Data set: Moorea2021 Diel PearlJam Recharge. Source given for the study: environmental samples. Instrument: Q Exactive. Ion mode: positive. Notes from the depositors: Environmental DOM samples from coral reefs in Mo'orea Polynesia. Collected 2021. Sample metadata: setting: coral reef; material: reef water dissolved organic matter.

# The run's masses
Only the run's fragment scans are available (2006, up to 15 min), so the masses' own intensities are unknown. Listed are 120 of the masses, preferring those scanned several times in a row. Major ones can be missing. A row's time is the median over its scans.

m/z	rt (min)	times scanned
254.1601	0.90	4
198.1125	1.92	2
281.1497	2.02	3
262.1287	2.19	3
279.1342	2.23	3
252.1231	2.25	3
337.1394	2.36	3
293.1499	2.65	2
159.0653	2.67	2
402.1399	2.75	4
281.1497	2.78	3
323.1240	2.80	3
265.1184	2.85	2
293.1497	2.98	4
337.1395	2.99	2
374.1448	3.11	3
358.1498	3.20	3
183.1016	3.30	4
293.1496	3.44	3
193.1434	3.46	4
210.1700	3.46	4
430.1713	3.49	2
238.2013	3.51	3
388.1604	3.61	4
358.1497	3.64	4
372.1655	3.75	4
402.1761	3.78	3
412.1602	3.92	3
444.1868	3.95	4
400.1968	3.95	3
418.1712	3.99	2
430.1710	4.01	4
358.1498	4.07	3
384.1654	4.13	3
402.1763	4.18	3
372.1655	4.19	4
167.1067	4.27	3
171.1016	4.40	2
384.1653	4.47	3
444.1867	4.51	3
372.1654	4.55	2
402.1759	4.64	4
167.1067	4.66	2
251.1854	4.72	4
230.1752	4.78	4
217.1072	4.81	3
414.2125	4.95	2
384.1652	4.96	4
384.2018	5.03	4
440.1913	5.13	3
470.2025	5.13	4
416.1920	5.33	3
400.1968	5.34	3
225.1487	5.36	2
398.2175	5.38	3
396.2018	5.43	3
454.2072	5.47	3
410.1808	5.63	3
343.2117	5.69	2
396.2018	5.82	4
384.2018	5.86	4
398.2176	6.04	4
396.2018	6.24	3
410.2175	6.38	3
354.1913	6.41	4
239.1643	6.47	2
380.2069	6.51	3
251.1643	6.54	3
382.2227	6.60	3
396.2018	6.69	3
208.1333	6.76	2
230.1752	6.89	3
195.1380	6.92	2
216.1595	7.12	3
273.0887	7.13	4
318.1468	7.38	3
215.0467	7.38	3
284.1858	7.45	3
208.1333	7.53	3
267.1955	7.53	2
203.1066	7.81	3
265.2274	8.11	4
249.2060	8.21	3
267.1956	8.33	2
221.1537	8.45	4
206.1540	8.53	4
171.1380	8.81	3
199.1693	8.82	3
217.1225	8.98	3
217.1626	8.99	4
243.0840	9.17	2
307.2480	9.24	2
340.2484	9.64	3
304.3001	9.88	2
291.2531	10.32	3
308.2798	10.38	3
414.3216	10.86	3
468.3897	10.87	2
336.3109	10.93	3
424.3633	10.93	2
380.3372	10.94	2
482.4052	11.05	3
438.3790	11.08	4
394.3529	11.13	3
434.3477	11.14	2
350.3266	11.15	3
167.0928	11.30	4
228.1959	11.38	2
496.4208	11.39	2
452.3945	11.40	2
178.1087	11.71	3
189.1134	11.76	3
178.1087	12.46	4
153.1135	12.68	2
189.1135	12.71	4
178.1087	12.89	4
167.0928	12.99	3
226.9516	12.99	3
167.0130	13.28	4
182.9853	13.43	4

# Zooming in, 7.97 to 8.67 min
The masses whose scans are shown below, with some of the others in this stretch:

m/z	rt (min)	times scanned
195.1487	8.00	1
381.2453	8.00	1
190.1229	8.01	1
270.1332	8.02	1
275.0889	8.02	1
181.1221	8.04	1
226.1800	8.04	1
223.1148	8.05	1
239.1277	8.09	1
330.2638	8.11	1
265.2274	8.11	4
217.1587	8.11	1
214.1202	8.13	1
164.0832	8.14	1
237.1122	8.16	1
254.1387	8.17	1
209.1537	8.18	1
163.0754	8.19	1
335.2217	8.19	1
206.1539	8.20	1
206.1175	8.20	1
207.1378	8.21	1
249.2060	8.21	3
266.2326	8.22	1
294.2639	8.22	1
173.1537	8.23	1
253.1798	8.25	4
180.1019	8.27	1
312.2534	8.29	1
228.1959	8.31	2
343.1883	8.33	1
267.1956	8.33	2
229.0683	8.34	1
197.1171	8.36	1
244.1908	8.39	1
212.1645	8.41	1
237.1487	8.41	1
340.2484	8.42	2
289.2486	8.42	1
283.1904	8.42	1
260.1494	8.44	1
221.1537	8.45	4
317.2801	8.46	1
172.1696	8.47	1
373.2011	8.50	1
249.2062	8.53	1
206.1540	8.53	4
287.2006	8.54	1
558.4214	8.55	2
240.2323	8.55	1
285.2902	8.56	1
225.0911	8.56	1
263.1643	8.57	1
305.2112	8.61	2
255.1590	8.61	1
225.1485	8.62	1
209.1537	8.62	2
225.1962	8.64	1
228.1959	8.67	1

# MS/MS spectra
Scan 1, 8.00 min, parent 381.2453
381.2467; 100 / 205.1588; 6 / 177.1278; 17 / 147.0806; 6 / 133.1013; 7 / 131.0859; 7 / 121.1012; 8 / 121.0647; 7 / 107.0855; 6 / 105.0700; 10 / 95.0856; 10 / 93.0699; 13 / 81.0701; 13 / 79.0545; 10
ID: Tentative formulas, best first: C22H37O3S+ 0.17. Fragments with one fitting formula: 105.0700 C8H9+, 95.0856 C7H11+, 93.0699 C7H9+, 81.0701 C6H9+, 79.0545 C6H7+.

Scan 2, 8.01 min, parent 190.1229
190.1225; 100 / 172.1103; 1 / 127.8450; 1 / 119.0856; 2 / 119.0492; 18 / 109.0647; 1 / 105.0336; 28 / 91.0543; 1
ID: Peaks explained: 119.0856 C9H11+, 119.0492 C8H7O+, 105.0336 C7H5O+, 91.0543 C7H7+. Composition C12H16NO+; not identified further.

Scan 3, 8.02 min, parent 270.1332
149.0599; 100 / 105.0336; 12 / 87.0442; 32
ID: Fragment formulas: 149.0599 C9H9O2+, 87.0442 C4H7O2+. Ion C13H20NO5+, likely [M+NH4]+ of C13H16O5; structure open. Class: Benzene and substituted derivatives.

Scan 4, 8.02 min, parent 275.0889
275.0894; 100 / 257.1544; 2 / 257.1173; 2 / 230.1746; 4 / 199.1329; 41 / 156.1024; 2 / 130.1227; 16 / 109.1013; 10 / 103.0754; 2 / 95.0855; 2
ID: Comes out with scan 3, and the two masses fit one molecule, C13H16O5, as [M+NH4]+ there and [M+Na]+ here. That would make the ion C13H16NaO5+.

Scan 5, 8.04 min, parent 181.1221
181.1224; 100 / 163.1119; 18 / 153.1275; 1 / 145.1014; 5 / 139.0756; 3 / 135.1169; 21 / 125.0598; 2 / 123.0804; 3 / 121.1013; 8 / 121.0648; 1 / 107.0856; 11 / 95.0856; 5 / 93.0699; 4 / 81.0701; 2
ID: Neutral losses: H2O (water) to 163.1119, CH2O2 (formic acid (or H2O + CO)) to 135.1169. C11H16O2, seen as [M+H]+. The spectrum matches Dihydroactinidiolide, CC1(C)CCCC2(C)OC(=O)C=C12 (MSI level 2).

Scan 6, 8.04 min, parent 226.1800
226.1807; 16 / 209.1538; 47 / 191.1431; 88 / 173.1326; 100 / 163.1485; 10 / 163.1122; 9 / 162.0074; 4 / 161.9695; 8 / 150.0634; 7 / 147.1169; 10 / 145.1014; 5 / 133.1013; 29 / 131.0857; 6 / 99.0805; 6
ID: Assigned ions: 209.1538 C13H21O2+, 191.1431 C13H19O+, 173.1326 C13H17+. Composition C13H24NO2+; not identified further.

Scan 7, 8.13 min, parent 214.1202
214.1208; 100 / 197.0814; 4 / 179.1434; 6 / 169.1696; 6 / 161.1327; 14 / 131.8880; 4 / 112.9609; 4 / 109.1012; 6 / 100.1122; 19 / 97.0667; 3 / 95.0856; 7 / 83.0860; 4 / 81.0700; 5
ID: Best ion formula, uncertain: C12H17NNaO+. A better scan would help confirm this.

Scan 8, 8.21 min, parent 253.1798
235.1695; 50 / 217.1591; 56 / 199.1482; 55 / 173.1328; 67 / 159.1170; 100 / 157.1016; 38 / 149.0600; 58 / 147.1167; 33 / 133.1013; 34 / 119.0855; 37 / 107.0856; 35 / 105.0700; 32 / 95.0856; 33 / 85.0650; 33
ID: Assigned product ions: 235.1695 C15H23O2+, 217.1591 C15H21O+, 199.1482 C15H19+, 173.1328 C13H17+, 159.1170 C12H15+, 157.1016 C12H13+. Ion C15H25O3+, likely [M+H]+ of C15H24O3; structure open.

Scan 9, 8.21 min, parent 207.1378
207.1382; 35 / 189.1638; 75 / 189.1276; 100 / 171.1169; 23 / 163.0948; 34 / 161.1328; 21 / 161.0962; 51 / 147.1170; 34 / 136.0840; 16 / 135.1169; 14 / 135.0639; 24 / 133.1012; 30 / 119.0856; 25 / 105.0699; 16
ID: Fragment formulas: 189.1276 C13H17O+, 161.0962 C11H13O+, 147.1170 C11H15+, 133.1012 C10H13+. Composition C13H19O2+; not identified further.

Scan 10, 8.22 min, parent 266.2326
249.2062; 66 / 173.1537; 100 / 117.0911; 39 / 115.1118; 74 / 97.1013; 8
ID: Peaks explained: 249.2062 C13H29O4+, 173.1537 C10H21O2+, 115.1118 C7H15O+. [M+NH4]+ of C13H28O4, probably Tri(propylene glycol) butyl ether, CCCCOCC(C)OCC(C)OCC(C)O. Class: Organooxygen compounds.
Chance of each structure for C13H28O4 [M+NH4]+:
- 0.71 Tri(propylene glycol) butyl ether, CCCCOCC(C)OCC(C)OCC(C)O
- 0.08 3-[3-(3-butoxypropoxy)propoxy]propan-1-ol, CCCCOCCCOCCCOCCCO
- 0.21 none of these

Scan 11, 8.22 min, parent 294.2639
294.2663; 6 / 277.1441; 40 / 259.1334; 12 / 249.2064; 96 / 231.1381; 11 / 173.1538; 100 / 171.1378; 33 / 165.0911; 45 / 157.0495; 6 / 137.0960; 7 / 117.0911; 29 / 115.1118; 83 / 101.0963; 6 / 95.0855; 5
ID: Peaks explained: 249.2064 C13H29O4+, 137.0960 C9H13O+, 117.0911 C6H13O2+, 115.1118 C7H15O+, 101.0963 C6H13O+, 95.0855 C7H11+. Ion C15H36NO4+, likely [M+NH4]+ of C15H32O4; structure open. Some main peaks are unassigned, so the spectrum may be mixed.

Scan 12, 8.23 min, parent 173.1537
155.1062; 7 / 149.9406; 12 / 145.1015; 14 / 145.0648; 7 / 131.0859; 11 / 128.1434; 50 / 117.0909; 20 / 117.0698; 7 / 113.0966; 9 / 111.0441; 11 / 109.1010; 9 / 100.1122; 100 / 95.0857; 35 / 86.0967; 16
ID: Losses from the precursor: C4H8 to 117.0909. Fragments with one fitting formula: 128.1434 C8H18N+, 117.0909 C6H13O2+, 113.0966 C7H13O+, 100.1122 C6H14N+.

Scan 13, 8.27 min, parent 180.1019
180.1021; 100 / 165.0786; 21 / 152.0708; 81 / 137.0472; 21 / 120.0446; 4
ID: Fragments: 152.0708 C8H10NO2+, 120.0446 C7H6NO+. [M+H]+ of C10H13NO2; best candidate, uncertain: ethyl 4-(methylamino)benzoate, CCOC(=O)c1ccc(NC)cc1.
Chance of each structure for C10H13NO2 [M+H]+:
- 0.54 ethyl 4-(methylamino)benzoate, CCOC(=O)c1ccc(NC)cc1
- 0.46 none of these

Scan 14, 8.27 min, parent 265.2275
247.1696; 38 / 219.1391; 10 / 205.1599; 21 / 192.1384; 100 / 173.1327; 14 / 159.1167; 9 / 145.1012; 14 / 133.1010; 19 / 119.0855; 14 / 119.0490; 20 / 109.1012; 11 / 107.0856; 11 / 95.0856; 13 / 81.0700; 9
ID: Best ion formula, uncertain: C16H29N2O+. This spectrum alone may not be enough to confirm it.

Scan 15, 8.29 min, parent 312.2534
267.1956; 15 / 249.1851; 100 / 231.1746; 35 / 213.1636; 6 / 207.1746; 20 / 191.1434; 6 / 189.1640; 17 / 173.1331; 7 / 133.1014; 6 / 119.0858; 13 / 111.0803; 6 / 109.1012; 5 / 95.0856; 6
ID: Assigned ions: 267.1956 C16H27O3+, 249.1851 C16H25O2+, 231.1746 C16H23O+, 207.1746 C14H23O+. Ion C18H34NO3+, likely [M+NH4]+ of C18H30O3; structure open.

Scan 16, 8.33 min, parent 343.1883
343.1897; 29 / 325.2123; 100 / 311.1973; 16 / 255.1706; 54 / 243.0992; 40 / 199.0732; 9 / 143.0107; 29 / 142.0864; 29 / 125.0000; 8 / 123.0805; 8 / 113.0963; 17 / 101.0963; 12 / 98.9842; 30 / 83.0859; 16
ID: Best ion formula, uncertain: C14H32O7P+. A better scan would help confirm this.

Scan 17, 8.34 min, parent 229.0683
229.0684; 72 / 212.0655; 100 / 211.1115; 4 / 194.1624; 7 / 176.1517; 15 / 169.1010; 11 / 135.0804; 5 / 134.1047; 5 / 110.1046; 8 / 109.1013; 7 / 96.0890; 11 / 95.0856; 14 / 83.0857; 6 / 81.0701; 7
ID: Peaks explained: 169.1010 C13H13+, 81.0701 C6H9+. Best ion formula, uncertain: C14H13OS+.

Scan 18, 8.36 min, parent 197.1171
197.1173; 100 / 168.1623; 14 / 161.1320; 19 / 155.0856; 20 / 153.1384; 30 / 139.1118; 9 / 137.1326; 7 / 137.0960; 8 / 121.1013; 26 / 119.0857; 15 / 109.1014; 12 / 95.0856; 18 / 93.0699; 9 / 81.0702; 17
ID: Composition C11H17O3+; not identified further.

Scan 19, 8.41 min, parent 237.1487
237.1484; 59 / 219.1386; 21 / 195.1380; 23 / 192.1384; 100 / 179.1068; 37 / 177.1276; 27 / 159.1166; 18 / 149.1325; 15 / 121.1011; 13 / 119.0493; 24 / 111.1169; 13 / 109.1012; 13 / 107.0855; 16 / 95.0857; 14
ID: Fragment formulas: 179.1068 C11H15O2+, 177.1276 C12H17O+. Ion C14H21O3+, likely [M+H]+ of C14H20O3; structure open.
Chance of each structure for C14H20O3 [M+H]+:
- 0.10 CC(=O)C=C(C)C12OOC(C=C1C)CC2(C)C
- 0.90 none of these

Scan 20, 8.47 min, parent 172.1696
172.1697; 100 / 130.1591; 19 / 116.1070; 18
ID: Assigned product ions: 130.1591 C8H20N+, 116.1070 C6H14NO+. Ion C10H22NO+, likely [M+H]+ of C10H21NO; structure open.
Chance of each structure for C10H21NO [M+H]+:
- 0.39 N,N-Dibutylacetamide, CCCCN(CCCC)C(C)=O
- 0.61 none of these

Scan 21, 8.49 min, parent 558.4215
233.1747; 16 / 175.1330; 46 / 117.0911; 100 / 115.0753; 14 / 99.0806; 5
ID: Peaks explained: 175.1330 C9H19O3+, 117.0911 C6H13O2+. [M+NH4]+ of C27H56O10; best candidate, uncertain: PPG (9), CC(O)COC(C)COC(C)COC(C)COC(C)COC(C)COC(C)COC(C)COC(C)CO.
Chance of each structure for C27H56O10 [M+NH4]+:
- 0.67 PPG (9), CC(O)COC(C)COC(C)COC(C)COC(C)COC(C)COC(C)COC(C)COC(C)CO
- 0.33 none of these

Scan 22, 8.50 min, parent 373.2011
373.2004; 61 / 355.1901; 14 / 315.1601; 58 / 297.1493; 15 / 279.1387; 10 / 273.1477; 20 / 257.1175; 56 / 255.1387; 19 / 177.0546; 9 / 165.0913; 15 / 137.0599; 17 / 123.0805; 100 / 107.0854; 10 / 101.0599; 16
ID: Assigned ions: 315.1601 C19H23O4+, 123.0805 C8H11O+. Composition C22H29O5+; not identified further.

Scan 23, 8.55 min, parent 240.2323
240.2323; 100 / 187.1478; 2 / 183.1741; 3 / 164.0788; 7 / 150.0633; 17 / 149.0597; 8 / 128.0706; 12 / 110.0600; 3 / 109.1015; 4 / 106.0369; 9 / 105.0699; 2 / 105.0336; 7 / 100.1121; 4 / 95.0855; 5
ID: Composition C15H30NO+; not identified further. A better scan would help confirm this.

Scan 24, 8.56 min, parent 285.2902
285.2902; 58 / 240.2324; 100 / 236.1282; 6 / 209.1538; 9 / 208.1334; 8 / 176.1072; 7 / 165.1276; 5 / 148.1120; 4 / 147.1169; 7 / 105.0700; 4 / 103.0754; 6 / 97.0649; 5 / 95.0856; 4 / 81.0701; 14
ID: Fragment formulas: 240.2324 C15H30NO+, 147.1169 C11H15+, 97.0649 C6H9O+, 81.0701 C6H9+. [M+H]+ of C17H36N2O; probably N-[3-(Dimethylamino)propyl]dodecanamide, CCCCCCCCCCCC(=O)NCCCN(C)C or a near isomer.
Chance of each structure for C17H36N2O [M+H]+:
- 0.28 N-[3-(Dimethylamino)propyl]dodecanamide, CCCCCCCCCCCC(=O)NCCCN(C)C
- 0.72 none of these

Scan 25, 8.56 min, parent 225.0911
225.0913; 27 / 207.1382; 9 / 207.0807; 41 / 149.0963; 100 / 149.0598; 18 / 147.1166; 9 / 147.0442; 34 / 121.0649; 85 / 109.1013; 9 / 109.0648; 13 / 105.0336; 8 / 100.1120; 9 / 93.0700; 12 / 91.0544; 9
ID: Peaks explained: 207.0807 C15H11O+, 147.0442 C9H7O2+, 121.0649 C8H9O+. Composition C15H13O2+; not identified further.

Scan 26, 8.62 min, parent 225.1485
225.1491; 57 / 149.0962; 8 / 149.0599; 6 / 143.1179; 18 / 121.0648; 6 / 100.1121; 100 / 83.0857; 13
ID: Composition C13H21O3+; not identified further. A better scan would help confirm this.

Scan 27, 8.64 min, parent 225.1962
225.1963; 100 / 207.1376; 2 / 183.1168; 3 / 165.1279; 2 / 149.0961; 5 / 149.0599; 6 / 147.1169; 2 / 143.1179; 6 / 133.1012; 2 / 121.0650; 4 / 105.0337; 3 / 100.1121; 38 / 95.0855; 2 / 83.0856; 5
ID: Fragment formulas: 143.1179 C7H15N2O+, 100.1121 C6H14N+. [M+H]+ of C13H24N2O; best candidate, uncertain: Dicyclohexylurea, O=C(NC1CCCCC1)NC1CCCCC1.
Chance of each structure for C13H24N2O [M+H]+:
- 0.69 Dicyclohexylurea, O=C(NC1CCCCC1)NC1CCCCC1
- 0.31 none of these

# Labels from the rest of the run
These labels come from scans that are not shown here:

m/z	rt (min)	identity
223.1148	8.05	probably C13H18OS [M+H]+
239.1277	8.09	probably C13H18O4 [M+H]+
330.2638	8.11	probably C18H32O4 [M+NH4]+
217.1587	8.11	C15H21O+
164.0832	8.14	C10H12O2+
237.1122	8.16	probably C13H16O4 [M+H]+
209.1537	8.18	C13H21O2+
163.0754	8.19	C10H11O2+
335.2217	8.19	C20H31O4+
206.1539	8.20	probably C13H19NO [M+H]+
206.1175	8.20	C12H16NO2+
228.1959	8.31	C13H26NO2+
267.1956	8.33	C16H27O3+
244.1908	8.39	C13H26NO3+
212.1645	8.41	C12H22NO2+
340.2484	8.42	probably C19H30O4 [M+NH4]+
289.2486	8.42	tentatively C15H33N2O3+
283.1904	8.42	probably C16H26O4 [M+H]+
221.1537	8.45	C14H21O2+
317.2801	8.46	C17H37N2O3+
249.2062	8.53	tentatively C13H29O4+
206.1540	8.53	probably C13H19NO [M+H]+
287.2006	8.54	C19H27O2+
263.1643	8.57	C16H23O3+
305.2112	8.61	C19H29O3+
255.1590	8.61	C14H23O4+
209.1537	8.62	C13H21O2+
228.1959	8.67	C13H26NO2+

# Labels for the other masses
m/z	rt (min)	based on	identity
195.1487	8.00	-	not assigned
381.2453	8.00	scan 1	not assigned
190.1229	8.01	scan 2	C12H16NO+
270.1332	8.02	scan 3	probably C13H16O5 [M+NH4]+
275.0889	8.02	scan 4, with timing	probably [M+Na]+ of the molecule that gives 270.1332 (C13H16O5)
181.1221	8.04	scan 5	putatively Dihydroactinidiolide, C11H16O2 [M+H]+
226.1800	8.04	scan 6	C13H24NO2+
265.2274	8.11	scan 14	tentatively C16H29N2O+
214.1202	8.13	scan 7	tentatively C12H17NNaO+
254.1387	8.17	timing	probably [M+NH4]+ of the molecule that gives 237.1122 (C13H16O4)
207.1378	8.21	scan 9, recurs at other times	C13H19O2+ (perhaps background, or a peak's tail)
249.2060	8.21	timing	probably [M+H]+ of the molecule that gives 266.2326 (likely Tri(propylene glycol) butyl ether), usually a lab contaminant
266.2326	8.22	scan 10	likely Tri(propylene glycol) butyl ether, C13H28O4 [M+NH4]+, usually a lab contaminant
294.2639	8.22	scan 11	probably C15H32O4 [M+NH4]+ (the spectrum may be mixed)
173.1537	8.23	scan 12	not assigned
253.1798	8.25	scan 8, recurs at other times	probably C15H24O3 [M+H]+ (perhaps background, or a peak's tail)
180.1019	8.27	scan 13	tentatively ethyl 4-(methylamino)benzoate, C10H13NO2 [M+H]+
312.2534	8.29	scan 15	probably C18H30O3 [M+NH4]+
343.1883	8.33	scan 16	tentatively C14H32O7P+
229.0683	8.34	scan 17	tentatively C14H13OS+
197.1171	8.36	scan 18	C11H17O3+
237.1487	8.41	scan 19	probably C14H20O3 [M+H]+
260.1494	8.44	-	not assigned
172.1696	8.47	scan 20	probably C10H21NO [M+H]+
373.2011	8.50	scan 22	C22H29O5+
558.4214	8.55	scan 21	tentatively PPG (9), C27H56O10 [M+NH4]+, usually a lab contaminant
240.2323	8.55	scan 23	probably C15H30NO+
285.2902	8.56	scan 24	likely N-[3-(Dimethylamino)propyl]dodecanamide or an isomer, C17H36N2O [M+H]+, usually a lab contaminant
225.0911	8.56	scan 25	C15H13O2+
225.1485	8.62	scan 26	probably C13H21O3+
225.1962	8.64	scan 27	tentatively Dicyclohexylurea, C13H24N2O [M+H]+, usually a lab contaminant

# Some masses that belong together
- At 8.02 min, 2 masses probably come from one molecule, C13H16O5: 270.1332 [M+NH4]+ and 275.0889 [M+Na]+.
- At 8.16 min, 2 masses probably come from one molecule, C13H16O4: 237.1122 [M+H]+ and 254.1387 [M+NH4]+.
- At 8.22 min, 2 masses probably come from one molecule, likely Tri(propylene glycol) butyl ether (C13H28O4), usually a lab contaminant: 266.2326 [M+NH4]+ and 249.2060 [M+H]+.